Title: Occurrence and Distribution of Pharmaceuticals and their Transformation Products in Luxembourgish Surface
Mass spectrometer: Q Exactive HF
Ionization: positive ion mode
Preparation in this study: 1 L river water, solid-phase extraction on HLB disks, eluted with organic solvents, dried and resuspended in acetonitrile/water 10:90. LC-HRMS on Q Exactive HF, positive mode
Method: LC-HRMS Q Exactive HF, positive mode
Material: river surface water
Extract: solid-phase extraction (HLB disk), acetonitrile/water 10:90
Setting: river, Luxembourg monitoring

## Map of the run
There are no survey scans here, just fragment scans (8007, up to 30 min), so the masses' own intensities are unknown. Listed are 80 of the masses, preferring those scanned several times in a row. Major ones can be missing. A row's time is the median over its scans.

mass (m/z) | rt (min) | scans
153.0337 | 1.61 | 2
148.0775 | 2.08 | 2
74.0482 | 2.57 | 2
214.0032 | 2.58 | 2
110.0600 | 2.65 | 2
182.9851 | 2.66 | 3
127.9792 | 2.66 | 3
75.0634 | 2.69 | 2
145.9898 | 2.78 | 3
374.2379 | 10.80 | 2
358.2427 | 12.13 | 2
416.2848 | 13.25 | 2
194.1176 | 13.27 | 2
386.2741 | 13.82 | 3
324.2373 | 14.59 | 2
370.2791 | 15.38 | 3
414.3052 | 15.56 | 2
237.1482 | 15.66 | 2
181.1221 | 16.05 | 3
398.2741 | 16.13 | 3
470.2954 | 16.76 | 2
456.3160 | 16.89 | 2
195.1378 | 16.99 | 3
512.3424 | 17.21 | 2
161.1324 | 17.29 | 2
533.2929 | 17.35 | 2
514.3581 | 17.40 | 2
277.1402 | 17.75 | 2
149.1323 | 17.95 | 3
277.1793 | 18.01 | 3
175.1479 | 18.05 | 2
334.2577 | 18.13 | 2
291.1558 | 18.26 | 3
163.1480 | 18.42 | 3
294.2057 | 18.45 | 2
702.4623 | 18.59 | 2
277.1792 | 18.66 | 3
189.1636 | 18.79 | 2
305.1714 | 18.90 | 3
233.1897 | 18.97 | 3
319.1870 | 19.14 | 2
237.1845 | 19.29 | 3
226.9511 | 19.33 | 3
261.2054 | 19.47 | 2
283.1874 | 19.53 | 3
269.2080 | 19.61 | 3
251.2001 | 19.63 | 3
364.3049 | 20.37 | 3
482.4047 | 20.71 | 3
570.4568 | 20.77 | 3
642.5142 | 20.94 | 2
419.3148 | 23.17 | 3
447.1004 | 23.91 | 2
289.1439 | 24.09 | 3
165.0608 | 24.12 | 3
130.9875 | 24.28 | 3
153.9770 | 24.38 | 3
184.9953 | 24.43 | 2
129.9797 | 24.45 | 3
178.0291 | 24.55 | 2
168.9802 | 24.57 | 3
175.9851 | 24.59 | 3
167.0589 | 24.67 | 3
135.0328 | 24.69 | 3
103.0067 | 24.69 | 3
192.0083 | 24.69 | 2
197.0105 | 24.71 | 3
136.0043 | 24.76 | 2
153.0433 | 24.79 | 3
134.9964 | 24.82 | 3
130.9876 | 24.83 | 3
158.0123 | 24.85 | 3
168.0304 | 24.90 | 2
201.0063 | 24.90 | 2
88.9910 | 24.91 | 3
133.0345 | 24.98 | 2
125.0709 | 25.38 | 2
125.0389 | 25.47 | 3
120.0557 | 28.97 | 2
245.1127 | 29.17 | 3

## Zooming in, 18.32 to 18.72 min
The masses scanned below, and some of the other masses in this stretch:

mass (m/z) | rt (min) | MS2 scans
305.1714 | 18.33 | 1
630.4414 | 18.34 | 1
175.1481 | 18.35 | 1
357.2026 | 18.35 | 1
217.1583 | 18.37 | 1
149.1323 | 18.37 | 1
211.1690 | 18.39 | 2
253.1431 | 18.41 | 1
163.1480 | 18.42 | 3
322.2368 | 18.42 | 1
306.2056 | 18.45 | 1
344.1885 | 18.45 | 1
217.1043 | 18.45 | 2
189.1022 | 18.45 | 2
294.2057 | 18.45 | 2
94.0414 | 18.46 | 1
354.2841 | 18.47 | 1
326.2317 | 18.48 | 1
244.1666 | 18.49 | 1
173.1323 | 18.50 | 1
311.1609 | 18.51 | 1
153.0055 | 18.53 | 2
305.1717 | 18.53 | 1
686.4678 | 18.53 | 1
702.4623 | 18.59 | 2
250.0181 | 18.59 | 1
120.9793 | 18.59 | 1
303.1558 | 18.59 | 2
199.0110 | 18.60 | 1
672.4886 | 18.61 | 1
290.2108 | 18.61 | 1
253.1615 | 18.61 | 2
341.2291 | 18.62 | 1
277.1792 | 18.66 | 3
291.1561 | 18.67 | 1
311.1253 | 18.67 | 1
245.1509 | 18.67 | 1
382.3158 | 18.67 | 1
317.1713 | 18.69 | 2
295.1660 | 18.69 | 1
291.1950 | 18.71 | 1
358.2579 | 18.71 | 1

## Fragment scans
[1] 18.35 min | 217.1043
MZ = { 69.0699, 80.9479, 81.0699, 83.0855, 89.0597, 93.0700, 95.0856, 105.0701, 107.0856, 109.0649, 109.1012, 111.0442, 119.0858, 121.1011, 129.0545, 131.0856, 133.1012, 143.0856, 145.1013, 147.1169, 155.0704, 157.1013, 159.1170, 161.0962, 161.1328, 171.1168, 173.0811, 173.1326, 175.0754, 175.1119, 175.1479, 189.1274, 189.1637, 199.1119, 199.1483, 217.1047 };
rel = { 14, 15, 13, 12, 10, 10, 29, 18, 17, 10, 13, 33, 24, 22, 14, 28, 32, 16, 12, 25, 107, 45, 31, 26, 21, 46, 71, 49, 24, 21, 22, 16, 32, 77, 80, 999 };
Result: Tentative composition C9H14N4NaO+. The call may need more than this one scan.

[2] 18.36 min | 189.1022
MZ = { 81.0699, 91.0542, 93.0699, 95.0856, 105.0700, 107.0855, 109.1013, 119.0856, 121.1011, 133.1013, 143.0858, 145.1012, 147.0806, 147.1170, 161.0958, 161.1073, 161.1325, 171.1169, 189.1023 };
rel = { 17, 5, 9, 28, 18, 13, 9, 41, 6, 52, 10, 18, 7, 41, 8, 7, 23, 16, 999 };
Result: Tentative composition C11H13N2O+. Estimated probability 0.79.
Peak formulas, by exact mass:
  81.0699 C6H9+
  91.0542 C7H7+ loss of C4H6N2O
  93.0699 C7H9+ loss of C4H4N2O
  95.0856 C7H11+ loss of C4H2N2O
  105.0700 C8H9+ loss of C3H4N2O
  107.0855 C8H11+ loss of C3H2N2O
  119.0856 C9H11+ loss of C2H2N2O
  121.1011 C9H13+ loss of C2N2O
  133.1013 C10H13+ loss of CN2O
  147.0806 C10H11O+ loss of CH2N2
  161.1073 C10H13N2+ loss of CO
  189.1023 precursor
Candidates for C11H12N2O [M+H]+, with the chance of each:
  Antipyrine, Cc1cc(=O)n(-c2ccccc2)n1C, p=21%
  none of these, p=79%

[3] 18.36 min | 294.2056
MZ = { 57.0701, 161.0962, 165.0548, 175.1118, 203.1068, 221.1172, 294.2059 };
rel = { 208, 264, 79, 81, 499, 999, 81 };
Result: Composition C17H28NO3+; not identified further. Estimated probability 1.00. Likely class: Benzene and substituted derivatives.
Peak formulas, by exact mass:
  57.0701 C4H9+
  161.0962 C11H13O+
  165.0548 C9H9O3+
  175.1118 C12H15O+
  221.1172 C13H17O3+ loss of C4H11N
  294.2059 precursor

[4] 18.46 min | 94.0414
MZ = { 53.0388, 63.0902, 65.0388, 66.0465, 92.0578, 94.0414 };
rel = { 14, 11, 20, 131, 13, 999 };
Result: Mass differences fit CO to 66.0465. Low-mass fragments fit 65.0388 C5H5+, 53.0388 C4H5+.

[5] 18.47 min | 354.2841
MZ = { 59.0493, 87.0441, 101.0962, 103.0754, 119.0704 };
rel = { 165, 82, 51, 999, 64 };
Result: Likely formula C17H36O6 ([M+NH4]+, ion C17H40NO6+). Estimated probability 0.95. Likely class: Organooxygen compounds.
Peak formulas, by exact mass:
  59.0493 C3H7O+
  87.0441 C4H7O2+
  101.0962 C6H13O+
  103.0754 C5H11O2+
  119.0704 C5H11O3+
Candidates for C17H36O6 [M+NH4]+, with the chance of each:
  CCCCOCCOCCOCOCCOCCOCCCC, p=42%
  none of these, p=58%

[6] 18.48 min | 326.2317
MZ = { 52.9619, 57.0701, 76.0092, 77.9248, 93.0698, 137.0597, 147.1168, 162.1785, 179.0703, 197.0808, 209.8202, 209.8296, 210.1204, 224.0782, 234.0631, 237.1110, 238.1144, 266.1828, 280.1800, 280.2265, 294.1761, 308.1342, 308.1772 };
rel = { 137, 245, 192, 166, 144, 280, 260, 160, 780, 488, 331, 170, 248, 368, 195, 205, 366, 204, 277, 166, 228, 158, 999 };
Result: Composition C18H32NO4+; not identified further.

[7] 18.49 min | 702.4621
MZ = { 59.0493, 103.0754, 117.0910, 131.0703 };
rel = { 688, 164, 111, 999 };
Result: Likely formula C33H64O14 ([M+NH4]+, ion C33H68NO14+). Estimated probability 0.91. Likely class: Carboxylic acids and derivatives.
Peak formulas, by exact mass:
  59.0493 C3H7O+
  103.0754 C5H11O2+
  117.0910 C6H13O2+
  131.0703 C6H11O3+

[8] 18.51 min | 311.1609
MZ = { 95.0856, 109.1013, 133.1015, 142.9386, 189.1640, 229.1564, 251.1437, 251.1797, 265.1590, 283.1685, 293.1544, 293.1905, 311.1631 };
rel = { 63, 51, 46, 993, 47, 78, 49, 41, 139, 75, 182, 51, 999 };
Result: Composition C18H24NaO3+; not identified further. This ion alone may not settle the call.

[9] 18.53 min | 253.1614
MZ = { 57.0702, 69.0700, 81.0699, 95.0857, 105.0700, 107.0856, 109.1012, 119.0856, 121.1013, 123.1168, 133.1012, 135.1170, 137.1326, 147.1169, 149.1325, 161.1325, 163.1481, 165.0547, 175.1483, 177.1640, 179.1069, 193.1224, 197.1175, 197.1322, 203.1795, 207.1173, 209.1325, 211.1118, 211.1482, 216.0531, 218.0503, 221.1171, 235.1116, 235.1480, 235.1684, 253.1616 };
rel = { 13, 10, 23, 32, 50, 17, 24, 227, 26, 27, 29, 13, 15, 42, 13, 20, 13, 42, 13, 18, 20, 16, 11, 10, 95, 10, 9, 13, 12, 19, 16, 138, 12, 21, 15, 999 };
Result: Tentative composition C15H25OS+. This scan alone may not settle the call. Estimated probability 0.79.
Peak formulas, by exact mass:
  57.0702 C4H9+
  69.0700 C5H9+
  81.0699 C6H9+
  95.0857 C7H11+
  105.0700 C8H9+
  107.0856 C8H11+
  109.1012 C8H13+
  119.0856 C9H11+
  121.1013 C9H13+
  123.1168 C9H15+
  133.1012 C10H13+
  135.1170 C10H15+
  137.1326 C10H17+
  147.1169 C11H15+
  149.1325 C11H17+
  161.1325 C12H17+ loss of C3H8OS
  163.1481 C12H19+ loss of C3H6OS
  175.1483 C13H19+ loss of C2H6OS
  177.1640 C13H21+ loss of C2H4OS
  203.1795 C15H23+ loss of H2OS
  253.1616 precursor

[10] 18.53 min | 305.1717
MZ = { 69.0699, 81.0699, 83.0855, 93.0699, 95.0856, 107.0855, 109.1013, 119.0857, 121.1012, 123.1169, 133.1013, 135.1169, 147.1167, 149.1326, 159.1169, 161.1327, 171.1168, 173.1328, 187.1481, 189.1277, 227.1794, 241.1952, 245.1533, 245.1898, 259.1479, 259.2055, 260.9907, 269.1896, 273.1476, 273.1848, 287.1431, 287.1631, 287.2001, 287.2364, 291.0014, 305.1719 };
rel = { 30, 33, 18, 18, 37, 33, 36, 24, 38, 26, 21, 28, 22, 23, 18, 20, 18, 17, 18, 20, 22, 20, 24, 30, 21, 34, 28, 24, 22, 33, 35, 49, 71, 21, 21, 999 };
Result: Tentative composition C16H26NaO4+. Estimated probability 0.59.
Peak formulas, by exact mass:
  69.0699 C5H9+
  81.0699 C6H9+
  83.0855 C6H11+
  93.0699 C7H9+
  95.0856 C7H11+
  107.0855 C8H11+
  109.1013 C8H13+
  119.0857 C9H11+
  121.1012 C9H13+
  123.1169 C9H15+
  133.1013 C10H13+
  135.1169 C10H15+
  147.1167 C11H15+
  149.1326 C11H17+
  159.1169 C12H15+
  161.1327 C12H17+
  171.1168 C13H15+
  173.1328 C13H17+
  187.1481 C14H19+
  189.1277 C13H17O+
  245.1533 C16H21O2+
  273.1476 C15H22NaO3+ loss of CH4O
  287.1631 C16H24NaO3+ loss of H2O
  305.1719 precursor

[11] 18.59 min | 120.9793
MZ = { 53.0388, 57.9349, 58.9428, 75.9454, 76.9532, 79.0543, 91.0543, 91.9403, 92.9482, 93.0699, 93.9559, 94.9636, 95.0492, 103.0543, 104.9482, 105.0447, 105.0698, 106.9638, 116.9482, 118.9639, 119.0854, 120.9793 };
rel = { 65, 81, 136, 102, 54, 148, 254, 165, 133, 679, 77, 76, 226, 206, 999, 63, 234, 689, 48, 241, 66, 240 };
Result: Likely nickel adduct ion: NiC2H7O2+. Estimated probability 0.88.

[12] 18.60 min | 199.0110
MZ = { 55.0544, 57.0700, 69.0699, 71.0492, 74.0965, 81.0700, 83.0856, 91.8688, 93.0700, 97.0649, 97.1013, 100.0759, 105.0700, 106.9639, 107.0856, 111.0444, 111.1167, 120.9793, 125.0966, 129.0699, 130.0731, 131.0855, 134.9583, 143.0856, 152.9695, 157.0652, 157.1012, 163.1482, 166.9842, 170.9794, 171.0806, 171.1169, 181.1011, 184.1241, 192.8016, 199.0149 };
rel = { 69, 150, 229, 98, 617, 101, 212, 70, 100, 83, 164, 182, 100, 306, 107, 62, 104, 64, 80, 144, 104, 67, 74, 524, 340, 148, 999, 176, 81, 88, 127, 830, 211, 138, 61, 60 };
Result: Likely nickel adduct ion: NiC4H13O5+. This scan alone may not settle the call. Estimated probability 0.72.

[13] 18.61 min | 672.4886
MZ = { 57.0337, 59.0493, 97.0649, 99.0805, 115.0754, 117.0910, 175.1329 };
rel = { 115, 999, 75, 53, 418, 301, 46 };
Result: Likely formula C33H66O12 ([M+NH4]+, ion C33H70NO12+). Estimated probability 0.79.
Peak formulas, by exact mass:
  57.0337 C3H5O+
  59.0493 C3H7O+
  97.0649 C6H9O+
  99.0805 C6H11O+
  115.0754 C6H11O2+
  117.0910 C6H13O2+
  175.1329 C9H19O3+
Candidates, with the chance of each:
  CC(O)COC(C)COC(C)COC(C)COC(C)COC(C)COC(C)COC(C)COC(C)COC(C)COCC1CO1 as [M+NH4]+ (in silico), p=11%
  CC(O)COC(C)COC(C)COCCN(CCOCC(C)OCC(C)OCC(C)O)CCOC(C)COC(C)COC(C)CO as [M+H]+, p=4%
  none of these, p=85%

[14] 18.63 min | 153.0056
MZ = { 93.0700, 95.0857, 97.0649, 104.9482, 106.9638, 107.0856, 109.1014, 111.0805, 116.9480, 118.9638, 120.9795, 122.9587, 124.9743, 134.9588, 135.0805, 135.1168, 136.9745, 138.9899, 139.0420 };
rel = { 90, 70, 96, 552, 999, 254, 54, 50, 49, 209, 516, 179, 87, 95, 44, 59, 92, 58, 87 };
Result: Reads as inorganic or metal-containing ion. This scan alone may not settle the call. Estimated probability 0.78.

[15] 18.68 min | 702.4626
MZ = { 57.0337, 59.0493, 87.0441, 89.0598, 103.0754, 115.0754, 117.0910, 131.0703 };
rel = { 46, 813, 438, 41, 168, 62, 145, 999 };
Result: Likely formula C33H64O14 ([M+NH4]+, ion C33H68NO14+). Estimated probability 0.90. Likely class: Carboxylic acids and derivatives.
Peak formulas, by exact mass:
  57.0337 C3H5O+
  59.0493 C3H7O+
  87.0441 C4H7O2+
  89.0598 C4H9O2+
  103.0754 C5H11O2+
  115.0754 C6H11O2+
  117.0910 C6H13O2+
  131.0703 C6H11O3+

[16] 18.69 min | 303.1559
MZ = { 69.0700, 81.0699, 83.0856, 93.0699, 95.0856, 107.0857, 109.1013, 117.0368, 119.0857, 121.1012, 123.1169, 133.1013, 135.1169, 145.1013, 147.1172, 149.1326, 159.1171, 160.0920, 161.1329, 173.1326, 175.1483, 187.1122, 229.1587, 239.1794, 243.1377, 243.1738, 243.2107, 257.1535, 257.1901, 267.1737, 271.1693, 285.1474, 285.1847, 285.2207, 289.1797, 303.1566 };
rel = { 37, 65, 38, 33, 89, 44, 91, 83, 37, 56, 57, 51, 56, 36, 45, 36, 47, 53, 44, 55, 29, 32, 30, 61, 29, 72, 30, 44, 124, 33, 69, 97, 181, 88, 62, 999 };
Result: Tentative composition C16H24NaO4+. This ion alone may not settle the call. Estimated probability 0.79.
Peak formulas, by exact mass:
  69.0700 C5H9+
  81.0699 C6H9+
  83.0856 C6H11+
  93.0699 C7H9+
  95.0856 C7H11+
  107.0857 C8H11+
  109.1013 C8H13+
  119.0857 C9H11+
  121.1012 C9H13+
  123.1169 C9H15+
  133.1013 C10H13+
  135.1169 C10H15+
  145.1013 C11H13+
  147.1172 C11H15+
  149.1326 C11H17+
  159.1171 C12H15+
  161.1329 C12H17+
  173.1326 C13H17+
  175.1483 C13H19+
  187.1122 C13H15O+
  229.1587 C16H21O+
  243.1377 C16H19O2+
  285.1474 C16H22NaO3+ loss of H2O
  303.1566 precursor

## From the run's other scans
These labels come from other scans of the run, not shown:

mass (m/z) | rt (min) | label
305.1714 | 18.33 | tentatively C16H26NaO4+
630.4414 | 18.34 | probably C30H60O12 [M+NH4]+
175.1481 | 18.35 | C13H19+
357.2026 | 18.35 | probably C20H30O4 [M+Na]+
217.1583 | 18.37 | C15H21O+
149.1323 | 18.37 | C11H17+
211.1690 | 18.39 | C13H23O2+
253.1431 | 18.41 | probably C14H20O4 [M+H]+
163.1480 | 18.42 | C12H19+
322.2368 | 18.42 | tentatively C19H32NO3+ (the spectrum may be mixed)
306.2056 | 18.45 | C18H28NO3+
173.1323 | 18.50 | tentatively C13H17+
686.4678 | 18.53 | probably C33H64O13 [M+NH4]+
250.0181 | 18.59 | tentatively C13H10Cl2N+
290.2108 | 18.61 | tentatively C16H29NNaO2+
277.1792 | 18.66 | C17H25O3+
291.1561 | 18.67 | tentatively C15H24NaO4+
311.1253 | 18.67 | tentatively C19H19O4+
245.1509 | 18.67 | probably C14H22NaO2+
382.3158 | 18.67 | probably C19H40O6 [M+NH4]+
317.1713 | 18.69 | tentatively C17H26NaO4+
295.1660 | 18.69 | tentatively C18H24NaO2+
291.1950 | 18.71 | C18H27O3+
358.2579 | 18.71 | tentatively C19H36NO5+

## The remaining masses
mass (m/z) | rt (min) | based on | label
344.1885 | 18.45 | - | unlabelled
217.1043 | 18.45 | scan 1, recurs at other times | tentatively C9H14N4NaO+ (perhaps background, or a peak's tail)
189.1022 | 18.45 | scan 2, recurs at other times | tentatively C11H13N2O+ (perhaps background, or a peak's tail)
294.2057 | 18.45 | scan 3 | C17H28NO3+
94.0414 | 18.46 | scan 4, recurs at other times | unlabelled (perhaps background, or a peak's tail)
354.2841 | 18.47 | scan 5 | probably C17H36O6 [M+NH4]+
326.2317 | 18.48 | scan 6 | probably C18H32NO4+
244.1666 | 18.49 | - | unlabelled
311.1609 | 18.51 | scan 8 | probably C18H24NaO3+
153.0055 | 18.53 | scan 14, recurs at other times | probably an inorganic or metal-containing ion (perhaps background, or a peak's tail)
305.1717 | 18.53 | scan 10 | tentatively C16H26NaO4+
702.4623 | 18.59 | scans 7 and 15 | probably C33H64O14 [M+NH4]+
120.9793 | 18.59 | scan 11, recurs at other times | probably a nickel adduct ion (perhaps background, or a peak's tail)
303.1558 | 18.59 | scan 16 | tentatively C16H24NaO4+
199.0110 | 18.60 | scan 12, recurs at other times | probably a nickel adduct ion (perhaps background, or a peak's tail)
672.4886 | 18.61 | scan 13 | probably C33H66O12 [M+NH4]+
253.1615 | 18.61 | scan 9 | tentatively C15H25OS+
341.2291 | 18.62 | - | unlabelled